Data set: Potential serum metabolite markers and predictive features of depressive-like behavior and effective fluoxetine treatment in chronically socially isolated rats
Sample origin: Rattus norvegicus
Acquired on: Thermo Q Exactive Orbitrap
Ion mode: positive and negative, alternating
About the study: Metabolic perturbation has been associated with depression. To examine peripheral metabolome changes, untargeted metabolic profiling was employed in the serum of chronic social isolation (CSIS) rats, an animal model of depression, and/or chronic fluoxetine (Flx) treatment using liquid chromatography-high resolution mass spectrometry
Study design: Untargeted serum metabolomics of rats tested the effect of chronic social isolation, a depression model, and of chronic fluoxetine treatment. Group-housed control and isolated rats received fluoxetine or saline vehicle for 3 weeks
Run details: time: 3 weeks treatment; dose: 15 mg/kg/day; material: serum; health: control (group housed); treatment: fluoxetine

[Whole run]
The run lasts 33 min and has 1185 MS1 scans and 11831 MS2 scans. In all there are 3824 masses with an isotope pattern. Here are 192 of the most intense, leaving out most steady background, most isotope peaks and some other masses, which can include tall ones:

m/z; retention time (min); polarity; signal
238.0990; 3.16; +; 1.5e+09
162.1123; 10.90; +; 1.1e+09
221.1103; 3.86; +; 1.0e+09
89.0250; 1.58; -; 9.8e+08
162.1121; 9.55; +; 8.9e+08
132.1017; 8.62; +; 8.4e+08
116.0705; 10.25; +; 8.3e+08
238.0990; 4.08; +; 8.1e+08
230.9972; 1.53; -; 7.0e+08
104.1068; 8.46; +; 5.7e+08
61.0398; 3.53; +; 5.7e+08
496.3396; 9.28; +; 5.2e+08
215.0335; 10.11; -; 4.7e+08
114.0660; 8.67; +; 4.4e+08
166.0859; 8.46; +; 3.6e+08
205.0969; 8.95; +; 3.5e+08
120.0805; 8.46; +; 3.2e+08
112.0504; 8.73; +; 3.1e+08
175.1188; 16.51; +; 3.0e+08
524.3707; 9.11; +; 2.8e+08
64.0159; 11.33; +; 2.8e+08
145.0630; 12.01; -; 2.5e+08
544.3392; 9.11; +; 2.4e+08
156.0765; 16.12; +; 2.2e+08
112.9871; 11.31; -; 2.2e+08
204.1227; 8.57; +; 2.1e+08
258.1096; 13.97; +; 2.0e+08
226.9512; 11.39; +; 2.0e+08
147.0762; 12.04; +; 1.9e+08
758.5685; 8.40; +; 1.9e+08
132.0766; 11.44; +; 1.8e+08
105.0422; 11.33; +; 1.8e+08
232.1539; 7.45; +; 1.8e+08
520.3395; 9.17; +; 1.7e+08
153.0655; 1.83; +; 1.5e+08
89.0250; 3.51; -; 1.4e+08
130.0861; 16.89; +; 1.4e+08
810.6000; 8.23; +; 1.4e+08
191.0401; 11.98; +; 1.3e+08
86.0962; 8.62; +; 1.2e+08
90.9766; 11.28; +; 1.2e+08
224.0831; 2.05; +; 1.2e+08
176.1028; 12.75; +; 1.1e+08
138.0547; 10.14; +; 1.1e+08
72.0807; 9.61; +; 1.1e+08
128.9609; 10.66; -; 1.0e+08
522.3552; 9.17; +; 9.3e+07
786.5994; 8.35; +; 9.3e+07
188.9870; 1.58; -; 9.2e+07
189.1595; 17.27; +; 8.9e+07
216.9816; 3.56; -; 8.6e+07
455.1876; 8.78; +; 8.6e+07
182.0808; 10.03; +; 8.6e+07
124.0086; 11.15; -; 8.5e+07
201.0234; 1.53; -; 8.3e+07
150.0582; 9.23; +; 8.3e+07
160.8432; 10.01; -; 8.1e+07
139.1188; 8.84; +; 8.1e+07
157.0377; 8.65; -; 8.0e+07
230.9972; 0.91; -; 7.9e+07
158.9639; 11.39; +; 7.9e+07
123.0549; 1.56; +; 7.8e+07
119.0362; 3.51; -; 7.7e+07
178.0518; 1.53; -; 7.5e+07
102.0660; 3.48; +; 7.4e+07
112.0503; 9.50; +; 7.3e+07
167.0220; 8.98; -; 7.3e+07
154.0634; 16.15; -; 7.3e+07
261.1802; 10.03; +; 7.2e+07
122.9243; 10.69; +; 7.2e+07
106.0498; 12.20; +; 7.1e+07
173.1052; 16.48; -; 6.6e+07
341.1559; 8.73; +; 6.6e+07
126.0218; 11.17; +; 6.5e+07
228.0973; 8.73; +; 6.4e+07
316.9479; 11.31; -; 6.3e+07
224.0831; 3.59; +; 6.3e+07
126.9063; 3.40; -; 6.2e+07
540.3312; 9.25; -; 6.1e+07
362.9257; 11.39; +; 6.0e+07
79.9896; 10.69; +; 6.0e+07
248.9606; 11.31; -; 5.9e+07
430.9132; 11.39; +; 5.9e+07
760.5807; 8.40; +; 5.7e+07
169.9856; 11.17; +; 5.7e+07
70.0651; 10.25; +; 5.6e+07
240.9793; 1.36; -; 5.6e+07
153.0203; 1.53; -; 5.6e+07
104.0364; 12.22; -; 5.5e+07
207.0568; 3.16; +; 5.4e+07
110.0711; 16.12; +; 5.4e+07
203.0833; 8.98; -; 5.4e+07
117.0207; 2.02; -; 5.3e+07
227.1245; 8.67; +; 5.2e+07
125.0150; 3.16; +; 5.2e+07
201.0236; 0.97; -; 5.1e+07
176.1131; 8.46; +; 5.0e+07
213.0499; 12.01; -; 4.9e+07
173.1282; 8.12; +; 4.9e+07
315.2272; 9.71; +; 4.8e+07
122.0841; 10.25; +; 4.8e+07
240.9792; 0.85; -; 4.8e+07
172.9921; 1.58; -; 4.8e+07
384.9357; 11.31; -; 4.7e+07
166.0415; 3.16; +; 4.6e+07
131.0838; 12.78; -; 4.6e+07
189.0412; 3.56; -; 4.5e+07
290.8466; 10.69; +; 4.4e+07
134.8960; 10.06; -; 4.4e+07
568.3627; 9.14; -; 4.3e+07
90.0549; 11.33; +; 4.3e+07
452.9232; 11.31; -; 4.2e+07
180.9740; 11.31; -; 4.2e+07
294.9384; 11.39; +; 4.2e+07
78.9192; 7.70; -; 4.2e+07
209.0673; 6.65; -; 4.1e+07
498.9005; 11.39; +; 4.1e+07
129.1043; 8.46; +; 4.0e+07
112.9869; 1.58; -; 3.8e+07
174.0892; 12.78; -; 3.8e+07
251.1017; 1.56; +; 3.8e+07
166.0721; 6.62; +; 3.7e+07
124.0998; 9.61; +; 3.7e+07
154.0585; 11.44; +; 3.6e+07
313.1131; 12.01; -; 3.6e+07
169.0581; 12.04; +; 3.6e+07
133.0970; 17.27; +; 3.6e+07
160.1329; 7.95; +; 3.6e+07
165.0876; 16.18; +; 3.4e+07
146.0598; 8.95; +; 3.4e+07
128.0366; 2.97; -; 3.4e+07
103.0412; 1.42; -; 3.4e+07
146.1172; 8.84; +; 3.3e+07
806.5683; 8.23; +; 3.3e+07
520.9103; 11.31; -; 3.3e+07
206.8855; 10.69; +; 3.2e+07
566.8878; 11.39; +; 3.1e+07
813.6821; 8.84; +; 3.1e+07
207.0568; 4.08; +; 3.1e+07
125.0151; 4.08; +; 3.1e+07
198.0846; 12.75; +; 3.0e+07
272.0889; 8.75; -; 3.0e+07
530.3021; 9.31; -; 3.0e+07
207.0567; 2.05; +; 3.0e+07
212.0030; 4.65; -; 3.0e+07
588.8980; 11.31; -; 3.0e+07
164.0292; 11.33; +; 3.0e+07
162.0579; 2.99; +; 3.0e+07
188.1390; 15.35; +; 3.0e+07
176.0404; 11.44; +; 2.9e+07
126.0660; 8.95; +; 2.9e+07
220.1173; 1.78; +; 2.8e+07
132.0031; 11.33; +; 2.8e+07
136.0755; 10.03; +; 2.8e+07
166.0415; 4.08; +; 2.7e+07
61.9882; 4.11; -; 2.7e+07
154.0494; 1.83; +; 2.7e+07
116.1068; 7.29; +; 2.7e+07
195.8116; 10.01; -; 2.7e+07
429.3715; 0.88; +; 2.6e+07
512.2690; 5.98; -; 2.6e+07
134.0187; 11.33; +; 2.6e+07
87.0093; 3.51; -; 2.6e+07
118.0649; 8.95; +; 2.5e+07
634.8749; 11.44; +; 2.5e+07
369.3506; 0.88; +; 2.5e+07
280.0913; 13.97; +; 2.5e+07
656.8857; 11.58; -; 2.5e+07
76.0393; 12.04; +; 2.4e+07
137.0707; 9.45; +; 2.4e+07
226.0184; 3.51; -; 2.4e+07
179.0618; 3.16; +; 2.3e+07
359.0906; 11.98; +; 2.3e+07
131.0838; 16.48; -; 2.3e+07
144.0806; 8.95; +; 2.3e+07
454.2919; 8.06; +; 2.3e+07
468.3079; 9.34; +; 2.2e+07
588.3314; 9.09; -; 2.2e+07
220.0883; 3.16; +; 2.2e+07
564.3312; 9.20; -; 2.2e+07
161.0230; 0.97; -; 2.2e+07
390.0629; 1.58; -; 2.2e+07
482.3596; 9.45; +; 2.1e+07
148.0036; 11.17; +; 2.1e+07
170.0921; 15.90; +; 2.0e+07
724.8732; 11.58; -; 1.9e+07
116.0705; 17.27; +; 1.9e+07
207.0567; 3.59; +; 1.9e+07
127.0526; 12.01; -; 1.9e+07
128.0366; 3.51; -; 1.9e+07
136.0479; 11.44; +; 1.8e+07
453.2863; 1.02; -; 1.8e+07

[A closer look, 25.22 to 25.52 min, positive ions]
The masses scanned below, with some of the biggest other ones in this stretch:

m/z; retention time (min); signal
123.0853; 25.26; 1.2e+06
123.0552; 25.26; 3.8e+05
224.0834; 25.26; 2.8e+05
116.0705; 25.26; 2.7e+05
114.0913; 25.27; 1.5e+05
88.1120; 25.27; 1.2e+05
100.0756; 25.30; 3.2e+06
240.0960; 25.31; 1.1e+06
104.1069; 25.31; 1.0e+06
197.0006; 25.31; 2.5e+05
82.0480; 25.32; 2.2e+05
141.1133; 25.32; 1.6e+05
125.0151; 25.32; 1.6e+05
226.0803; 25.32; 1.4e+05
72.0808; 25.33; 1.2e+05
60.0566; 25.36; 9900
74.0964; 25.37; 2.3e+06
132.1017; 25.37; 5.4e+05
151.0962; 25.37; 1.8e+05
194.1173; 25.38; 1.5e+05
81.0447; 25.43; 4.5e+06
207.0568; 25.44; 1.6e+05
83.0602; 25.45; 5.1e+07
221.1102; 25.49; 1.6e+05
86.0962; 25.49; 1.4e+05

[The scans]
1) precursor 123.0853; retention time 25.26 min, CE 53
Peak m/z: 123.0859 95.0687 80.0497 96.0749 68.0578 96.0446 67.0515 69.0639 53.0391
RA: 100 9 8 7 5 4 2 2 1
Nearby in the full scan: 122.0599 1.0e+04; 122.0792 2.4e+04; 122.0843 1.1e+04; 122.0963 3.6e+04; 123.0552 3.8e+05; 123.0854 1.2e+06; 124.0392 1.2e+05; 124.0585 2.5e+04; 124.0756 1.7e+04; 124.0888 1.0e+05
Mass differences fit HCN to 96.0749. No confident formula. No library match.

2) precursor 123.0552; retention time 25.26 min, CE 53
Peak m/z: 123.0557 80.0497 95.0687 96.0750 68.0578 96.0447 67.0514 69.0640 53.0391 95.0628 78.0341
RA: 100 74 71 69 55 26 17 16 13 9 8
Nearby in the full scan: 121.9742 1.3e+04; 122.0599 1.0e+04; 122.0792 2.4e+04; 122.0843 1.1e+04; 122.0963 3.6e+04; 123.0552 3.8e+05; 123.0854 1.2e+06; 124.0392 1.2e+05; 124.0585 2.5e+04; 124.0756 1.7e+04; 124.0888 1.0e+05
C6H6N2O, seen as [M+H]+; assigned to Nicotinamide, NC(=O)c1cccnc1. The spectrum may be mixed.

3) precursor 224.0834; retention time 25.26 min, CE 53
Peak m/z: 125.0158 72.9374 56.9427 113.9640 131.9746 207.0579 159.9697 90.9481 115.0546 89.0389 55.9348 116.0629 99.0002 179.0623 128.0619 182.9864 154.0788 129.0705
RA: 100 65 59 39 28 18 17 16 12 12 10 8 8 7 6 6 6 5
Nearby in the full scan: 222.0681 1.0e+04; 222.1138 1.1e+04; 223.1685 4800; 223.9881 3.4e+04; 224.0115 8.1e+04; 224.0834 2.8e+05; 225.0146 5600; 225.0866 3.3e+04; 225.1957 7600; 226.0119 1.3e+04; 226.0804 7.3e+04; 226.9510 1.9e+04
Composition C12H15ClNO+; not identified further. Some main peaks are unassigned, so the spectrum may be mixed.

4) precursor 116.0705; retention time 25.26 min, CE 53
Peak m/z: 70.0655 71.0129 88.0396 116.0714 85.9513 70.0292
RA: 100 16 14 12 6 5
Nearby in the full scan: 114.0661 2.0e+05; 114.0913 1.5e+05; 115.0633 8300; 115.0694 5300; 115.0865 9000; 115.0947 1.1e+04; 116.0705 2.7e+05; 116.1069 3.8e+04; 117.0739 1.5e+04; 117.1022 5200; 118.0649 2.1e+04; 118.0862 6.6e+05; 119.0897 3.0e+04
Tentatively Proline, O=C(O)C1CCCN1 (C5H9NO2, [M+H]+). Confidence 0.59. Likely class: Carboxylic acids and derivatives.
Possible structures for C5H9NO2 [M+H]+ (probability):
- Proline, O=C(O)C1CCCN1 (59%)
- other (41%)
Annotated peaks:
- 70.0292: C3H4NO+ loss of C2H6O
- 70.0655: C4H8N+ loss of CH2O2
- 71.0129: C3H3O2+ loss of C2H7N
- 88.0396: C3H6NO2+ loss of C2H4
- 116.0714: C5H10NO2+ (precursor)

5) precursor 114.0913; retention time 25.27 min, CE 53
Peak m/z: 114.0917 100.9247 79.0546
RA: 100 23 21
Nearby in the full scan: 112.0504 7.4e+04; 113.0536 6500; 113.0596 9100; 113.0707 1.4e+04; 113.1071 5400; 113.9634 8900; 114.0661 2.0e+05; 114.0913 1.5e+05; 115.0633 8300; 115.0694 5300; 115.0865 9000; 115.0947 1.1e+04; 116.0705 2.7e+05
Ion formula probably C6H12NO+. This scan alone may not settle the call. The spectrum may be mixed.

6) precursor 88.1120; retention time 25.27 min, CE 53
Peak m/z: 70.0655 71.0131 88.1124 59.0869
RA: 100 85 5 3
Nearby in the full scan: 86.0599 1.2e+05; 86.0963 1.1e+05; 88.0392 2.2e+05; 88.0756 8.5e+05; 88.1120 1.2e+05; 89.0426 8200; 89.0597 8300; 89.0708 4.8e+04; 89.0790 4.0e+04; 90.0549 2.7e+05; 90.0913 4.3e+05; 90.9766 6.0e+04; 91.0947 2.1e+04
Composition C5H14N+; not identified further. The spectrum may be mixed.

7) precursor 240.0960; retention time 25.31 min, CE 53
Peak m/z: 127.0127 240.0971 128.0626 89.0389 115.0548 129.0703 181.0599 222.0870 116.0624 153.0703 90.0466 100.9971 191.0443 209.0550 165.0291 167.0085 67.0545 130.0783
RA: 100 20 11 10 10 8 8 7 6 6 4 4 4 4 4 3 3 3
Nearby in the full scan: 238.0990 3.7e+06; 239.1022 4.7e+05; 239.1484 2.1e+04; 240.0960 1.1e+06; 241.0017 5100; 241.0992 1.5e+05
Composition C13H17ClNO+; not identified further. What was isolated is the M+2 isotope of that ion.

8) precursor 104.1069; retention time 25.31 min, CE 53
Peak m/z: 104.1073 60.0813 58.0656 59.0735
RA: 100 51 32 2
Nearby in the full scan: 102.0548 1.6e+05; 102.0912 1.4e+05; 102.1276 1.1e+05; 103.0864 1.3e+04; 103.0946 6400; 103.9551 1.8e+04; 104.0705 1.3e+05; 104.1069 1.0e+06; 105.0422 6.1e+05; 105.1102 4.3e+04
Tentatively Choline, C[N+](C)(C)CCO (C5H14NO, [M]+). Confidence 0.67. Likely class: Organonitrogen compounds.
Possible structures for C5H14NO [M]+ (probability):
- Choline, C[N+](C)(C)CCO (67%)
- other (33%)
Annotated peaks:
- 58.0656: C3H8N+ loss of C2H6O
- 60.0813: C3H10N+ loss of C2H4O
- 104.1073: C5H14NO+ (precursor)

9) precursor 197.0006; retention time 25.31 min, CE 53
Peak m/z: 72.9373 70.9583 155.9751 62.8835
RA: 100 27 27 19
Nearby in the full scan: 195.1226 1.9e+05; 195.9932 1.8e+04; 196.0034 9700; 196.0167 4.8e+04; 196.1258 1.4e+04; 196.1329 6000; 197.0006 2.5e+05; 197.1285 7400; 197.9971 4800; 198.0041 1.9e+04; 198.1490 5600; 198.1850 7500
Reads as inorganic or metal-containing ion. Confidence 0.80.

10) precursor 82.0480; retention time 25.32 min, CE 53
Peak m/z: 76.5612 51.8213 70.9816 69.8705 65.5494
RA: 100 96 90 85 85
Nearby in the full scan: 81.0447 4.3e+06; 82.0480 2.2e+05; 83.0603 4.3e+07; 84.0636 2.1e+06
Composition C4H5N2+; not identified further. What was isolated is the M+1 isotope of that ion.

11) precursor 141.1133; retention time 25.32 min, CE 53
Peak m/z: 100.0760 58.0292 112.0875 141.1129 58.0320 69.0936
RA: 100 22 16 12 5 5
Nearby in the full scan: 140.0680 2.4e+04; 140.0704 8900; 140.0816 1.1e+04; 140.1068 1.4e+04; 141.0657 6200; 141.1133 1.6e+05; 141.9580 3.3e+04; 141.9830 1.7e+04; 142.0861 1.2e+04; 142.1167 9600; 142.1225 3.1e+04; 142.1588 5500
Ion formula probably C6H13N4+. Some main peaks are unassigned, so the spectrum may be mixed.

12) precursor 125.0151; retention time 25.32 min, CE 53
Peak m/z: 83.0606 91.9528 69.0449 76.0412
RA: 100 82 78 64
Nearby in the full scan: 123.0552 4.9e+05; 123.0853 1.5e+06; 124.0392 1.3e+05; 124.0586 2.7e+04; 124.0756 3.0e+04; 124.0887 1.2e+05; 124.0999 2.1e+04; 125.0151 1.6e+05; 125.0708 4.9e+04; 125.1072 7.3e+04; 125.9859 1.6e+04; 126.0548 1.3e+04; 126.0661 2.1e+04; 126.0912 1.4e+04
Ion formula probably C7H6Cl+. This scan alone may not settle the call. Some main peaks are unassigned, so the spectrum may be mixed.

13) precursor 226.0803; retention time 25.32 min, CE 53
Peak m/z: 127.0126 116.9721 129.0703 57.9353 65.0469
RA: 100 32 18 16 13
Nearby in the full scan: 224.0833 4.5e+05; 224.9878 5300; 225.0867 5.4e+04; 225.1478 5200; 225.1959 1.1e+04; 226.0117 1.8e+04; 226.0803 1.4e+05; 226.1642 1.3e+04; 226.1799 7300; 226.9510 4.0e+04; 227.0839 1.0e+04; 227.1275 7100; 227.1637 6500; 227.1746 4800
Composition C12H15ClNO+; not identified further. What was isolated is the M+2 isotope of that ion.

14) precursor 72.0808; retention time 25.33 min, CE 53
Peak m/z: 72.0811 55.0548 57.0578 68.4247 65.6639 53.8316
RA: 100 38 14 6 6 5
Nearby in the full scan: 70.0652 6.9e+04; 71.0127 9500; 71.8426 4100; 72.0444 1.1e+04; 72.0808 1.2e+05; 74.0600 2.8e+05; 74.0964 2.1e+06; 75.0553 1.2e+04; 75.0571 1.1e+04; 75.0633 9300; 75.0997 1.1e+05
Likely formula C4H9N ([M+H]+, ion C4H10N+). This scan alone may not settle the call. Confidence 0.71.
Possible structures for C4H9N [M+H]+ (probability):
- Pyrrolidine, C1CCNC1 (24%)
- N-methylprop-1-en-2-amine, C=C(C)NC (3%)
- other (73%)
Annotated peaks:
- 55.0548: C4H7+ loss of NH3
- 72.0811: C4H10N+ (precursor)

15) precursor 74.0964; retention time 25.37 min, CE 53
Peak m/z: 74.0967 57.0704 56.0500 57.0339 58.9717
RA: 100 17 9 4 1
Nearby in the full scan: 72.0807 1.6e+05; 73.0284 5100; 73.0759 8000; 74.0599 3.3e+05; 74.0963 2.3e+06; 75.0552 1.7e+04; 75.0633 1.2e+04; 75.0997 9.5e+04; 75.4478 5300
Composition C4H12N+; not identified further. Confidence 1.00.
Annotated peaks:
- 57.0704: C4H9+ loss of NH3
- 74.0967: C4H12N+ (precursor)

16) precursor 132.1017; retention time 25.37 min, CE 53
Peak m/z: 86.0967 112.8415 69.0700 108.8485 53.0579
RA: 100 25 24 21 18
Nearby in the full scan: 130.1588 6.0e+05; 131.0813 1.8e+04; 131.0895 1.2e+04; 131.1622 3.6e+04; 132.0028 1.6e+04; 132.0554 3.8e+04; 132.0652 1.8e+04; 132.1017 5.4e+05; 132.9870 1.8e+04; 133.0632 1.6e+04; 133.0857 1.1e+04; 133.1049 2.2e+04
Likely formula C6H13NO2 ([M+H]+, ion C6H14NO2+). Confidence 0.80.
Possible structures for C6H13NO2 [M+H]+ (probability):
- Leucine, CC(C)CC(N)C(=O)O (34%)
- Norleucine, CCCCC(N)C(=O)O (8%)
- Isoleucine, CCC(C)C(N)C(=O)O (4%)
- other (54%)
Annotated peaks:
- 69.0700: C5H9+ loss of CH5NO2
- 86.0967: C5H12N+ loss of CH2O2

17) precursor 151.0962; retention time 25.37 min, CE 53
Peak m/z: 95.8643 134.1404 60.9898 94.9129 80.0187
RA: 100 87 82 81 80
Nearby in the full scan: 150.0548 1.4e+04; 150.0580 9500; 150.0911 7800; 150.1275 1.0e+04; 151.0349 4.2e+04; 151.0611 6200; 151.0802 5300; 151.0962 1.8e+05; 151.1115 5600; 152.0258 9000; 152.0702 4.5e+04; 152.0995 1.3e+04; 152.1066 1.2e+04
Likely formula C6H14O4 ([M+H]+, ion C6H15O4+). Some main peaks are unassigned, so the spectrum may be mixed.

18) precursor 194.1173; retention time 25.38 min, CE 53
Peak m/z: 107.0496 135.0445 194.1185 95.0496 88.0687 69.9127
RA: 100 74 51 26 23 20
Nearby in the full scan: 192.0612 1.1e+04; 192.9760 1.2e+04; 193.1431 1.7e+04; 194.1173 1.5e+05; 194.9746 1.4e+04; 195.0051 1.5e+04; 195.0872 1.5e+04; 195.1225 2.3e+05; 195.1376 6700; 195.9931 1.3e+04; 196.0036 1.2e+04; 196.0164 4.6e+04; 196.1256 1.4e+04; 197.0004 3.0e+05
Mass differences fit C3H9N to 135.0445. No confident formula. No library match.

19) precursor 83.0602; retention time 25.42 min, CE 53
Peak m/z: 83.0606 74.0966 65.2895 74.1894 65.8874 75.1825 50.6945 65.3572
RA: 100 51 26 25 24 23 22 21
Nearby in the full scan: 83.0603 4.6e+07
Composition C4H7N2+; not identified further. This scan alone may not settle the call. Some main peaks are unassigned, so the spectrum may be mixed.

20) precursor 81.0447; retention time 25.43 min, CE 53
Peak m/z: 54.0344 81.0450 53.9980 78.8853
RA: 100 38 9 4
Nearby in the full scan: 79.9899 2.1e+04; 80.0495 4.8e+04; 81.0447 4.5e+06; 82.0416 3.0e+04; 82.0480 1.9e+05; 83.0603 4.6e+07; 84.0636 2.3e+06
Composition C4H5N2+; not identified further. Confidence 0.99.
Possible structures for C4H4N2 [M+H]+ (probability):
- Pyrimidine, c1cncnc1 (14%)
- Pyrazine, c1cnccn1 (8%)
- other (78%)
Annotated peaks:
- 54.0344: C3H4N+ loss of HCN
- 81.0450: C4H5N2+ (precursor)

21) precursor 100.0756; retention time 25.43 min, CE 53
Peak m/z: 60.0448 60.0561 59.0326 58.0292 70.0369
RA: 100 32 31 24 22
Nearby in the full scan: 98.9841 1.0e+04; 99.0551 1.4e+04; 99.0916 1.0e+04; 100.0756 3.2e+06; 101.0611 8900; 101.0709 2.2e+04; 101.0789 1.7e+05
Composition C5H10NO+; not identified further. Confidence 1.00.
Annotated peaks:
- 58.0292: C2H4NO+ loss of C3H6
- 60.0448: C2H6NO+ loss of C3H4

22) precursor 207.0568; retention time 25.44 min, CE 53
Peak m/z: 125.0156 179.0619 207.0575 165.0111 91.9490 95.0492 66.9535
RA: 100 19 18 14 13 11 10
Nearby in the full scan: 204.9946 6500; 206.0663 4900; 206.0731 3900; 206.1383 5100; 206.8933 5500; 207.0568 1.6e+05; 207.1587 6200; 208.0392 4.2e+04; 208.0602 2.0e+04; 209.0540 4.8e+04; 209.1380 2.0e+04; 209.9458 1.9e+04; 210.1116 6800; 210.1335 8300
Composition C12H12ClO+; not identified further. Confidence 0.96.
Annotated peaks:
- 95.0492: C6H7O+
- 125.0156: C7H6Cl+ loss of C5H6O
- 165.0111: C9H6ClO+ loss of C3H6
- 179.0619: C11H12Cl+ loss of CO
- 207.0575: C12H12ClO+ (precursor)

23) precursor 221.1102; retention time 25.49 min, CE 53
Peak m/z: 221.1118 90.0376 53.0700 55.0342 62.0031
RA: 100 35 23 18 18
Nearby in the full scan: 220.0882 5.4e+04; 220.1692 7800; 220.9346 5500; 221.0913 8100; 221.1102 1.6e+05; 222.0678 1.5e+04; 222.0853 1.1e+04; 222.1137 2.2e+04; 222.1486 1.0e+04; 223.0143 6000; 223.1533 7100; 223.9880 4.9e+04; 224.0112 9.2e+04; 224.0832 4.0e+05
C12H16N2S, seen as [M+H]+; assigned to Xylazine, Cc1cccc(C)c1NC1=NCCCS1. Confidence 0.90.
Possible structures for C12H16N2S [M+H]+ (probability):
- Xylazine, Cc1cccc(C)c1NC1=NCCCS1 (90%)
- other (10%)
Annotated peaks:
- 62.0031: C4N+
- 90.0376: C3H8NS+
- 221.1118: C12H17N2S+ (precursor)

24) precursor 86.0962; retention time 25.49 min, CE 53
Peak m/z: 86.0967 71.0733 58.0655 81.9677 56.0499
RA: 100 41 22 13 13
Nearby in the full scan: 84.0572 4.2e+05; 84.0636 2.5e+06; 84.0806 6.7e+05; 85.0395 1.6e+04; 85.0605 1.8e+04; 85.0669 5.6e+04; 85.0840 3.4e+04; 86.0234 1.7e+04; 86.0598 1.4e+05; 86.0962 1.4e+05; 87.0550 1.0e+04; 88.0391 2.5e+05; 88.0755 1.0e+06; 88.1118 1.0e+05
Composition C5H12N+; not identified further. Confidence 1.00. Likely class: Organonitrogen compounds.
Annotated peaks:
- 56.0499: C3H6N+ loss of C2H6
- 58.0655: C3H8N+ loss of C2H4
- 86.0967: C5H12N+ (precursor)

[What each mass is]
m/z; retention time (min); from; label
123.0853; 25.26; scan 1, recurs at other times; no label (perhaps background, or a peak's tail)
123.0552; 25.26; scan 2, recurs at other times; likely Nicotinamide, C6H6N2O [M+H]+ (the spectrum may be mixed) (perhaps background, or a peak's tail)
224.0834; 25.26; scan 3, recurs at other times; probably C12H15ClNO+ (the spectrum may be mixed) (perhaps background, or a peak's tail)
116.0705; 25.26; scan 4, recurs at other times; tentatively Proline, C5H9NO2 [M+H]+ (perhaps background, or a peak's tail)
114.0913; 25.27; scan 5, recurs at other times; tentatively C6H12NO+ (the spectrum may be mixed) (perhaps background, or a peak's tail)
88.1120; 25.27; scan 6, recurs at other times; probably C5H14N+ (the spectrum may be mixed) (perhaps background, or a peak's tail)
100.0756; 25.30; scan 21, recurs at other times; C5H10NO+ (perhaps background, or a peak's tail)
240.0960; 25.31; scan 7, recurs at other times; perhaps an isotope peak of C13H17ClNO+ (perhaps background, or a peak's tail)
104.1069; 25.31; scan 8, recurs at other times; tentatively Choline, C5H14NO [M]+ (perhaps background, or a peak's tail)
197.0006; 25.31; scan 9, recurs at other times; probably an inorganic or metal-containing ion (perhaps background, or a peak's tail)
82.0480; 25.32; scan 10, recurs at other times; perhaps an isotope peak of C4H5N2+ (perhaps background, or a peak's tail)
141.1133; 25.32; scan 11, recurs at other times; tentatively C6H13N4+ (the spectrum may be mixed) (perhaps background, or a peak's tail)
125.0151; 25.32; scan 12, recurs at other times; tentatively C7H6Cl+ (the spectrum may be mixed) (perhaps background, or a peak's tail)
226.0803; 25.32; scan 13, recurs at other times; perhaps an isotope peak of C12H15ClNO+ (perhaps background, or a peak's tail)
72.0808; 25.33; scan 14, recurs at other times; probably C4H9N [M+H]+ (perhaps background, or a peak's tail)
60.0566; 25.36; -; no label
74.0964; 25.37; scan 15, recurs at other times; C4H12N+ (perhaps background, or a peak's tail)
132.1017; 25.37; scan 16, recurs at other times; probably C6H13NO2 [M+H]+ (perhaps background, or a peak's tail)
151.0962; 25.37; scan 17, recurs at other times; probably C6H14O4 [M+H]+ (the spectrum may be mixed) (perhaps background, or a peak's tail)
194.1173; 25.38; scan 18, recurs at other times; no label (perhaps background, or a peak's tail)
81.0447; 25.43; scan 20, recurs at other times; C4H5N2+ (perhaps background, or a peak's tail)
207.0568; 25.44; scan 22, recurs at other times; C12H12ClO+ (perhaps background, or a peak's tail)
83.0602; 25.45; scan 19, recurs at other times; probably C4H7N2+ (the spectrum may be mixed) (perhaps background, or a peak's tail)
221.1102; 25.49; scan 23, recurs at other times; Xylazine, C12H16N2S [M+H]+ (perhaps background, or a peak's tail)
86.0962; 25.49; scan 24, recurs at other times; C5H12N+ (perhaps background, or a peak's tail)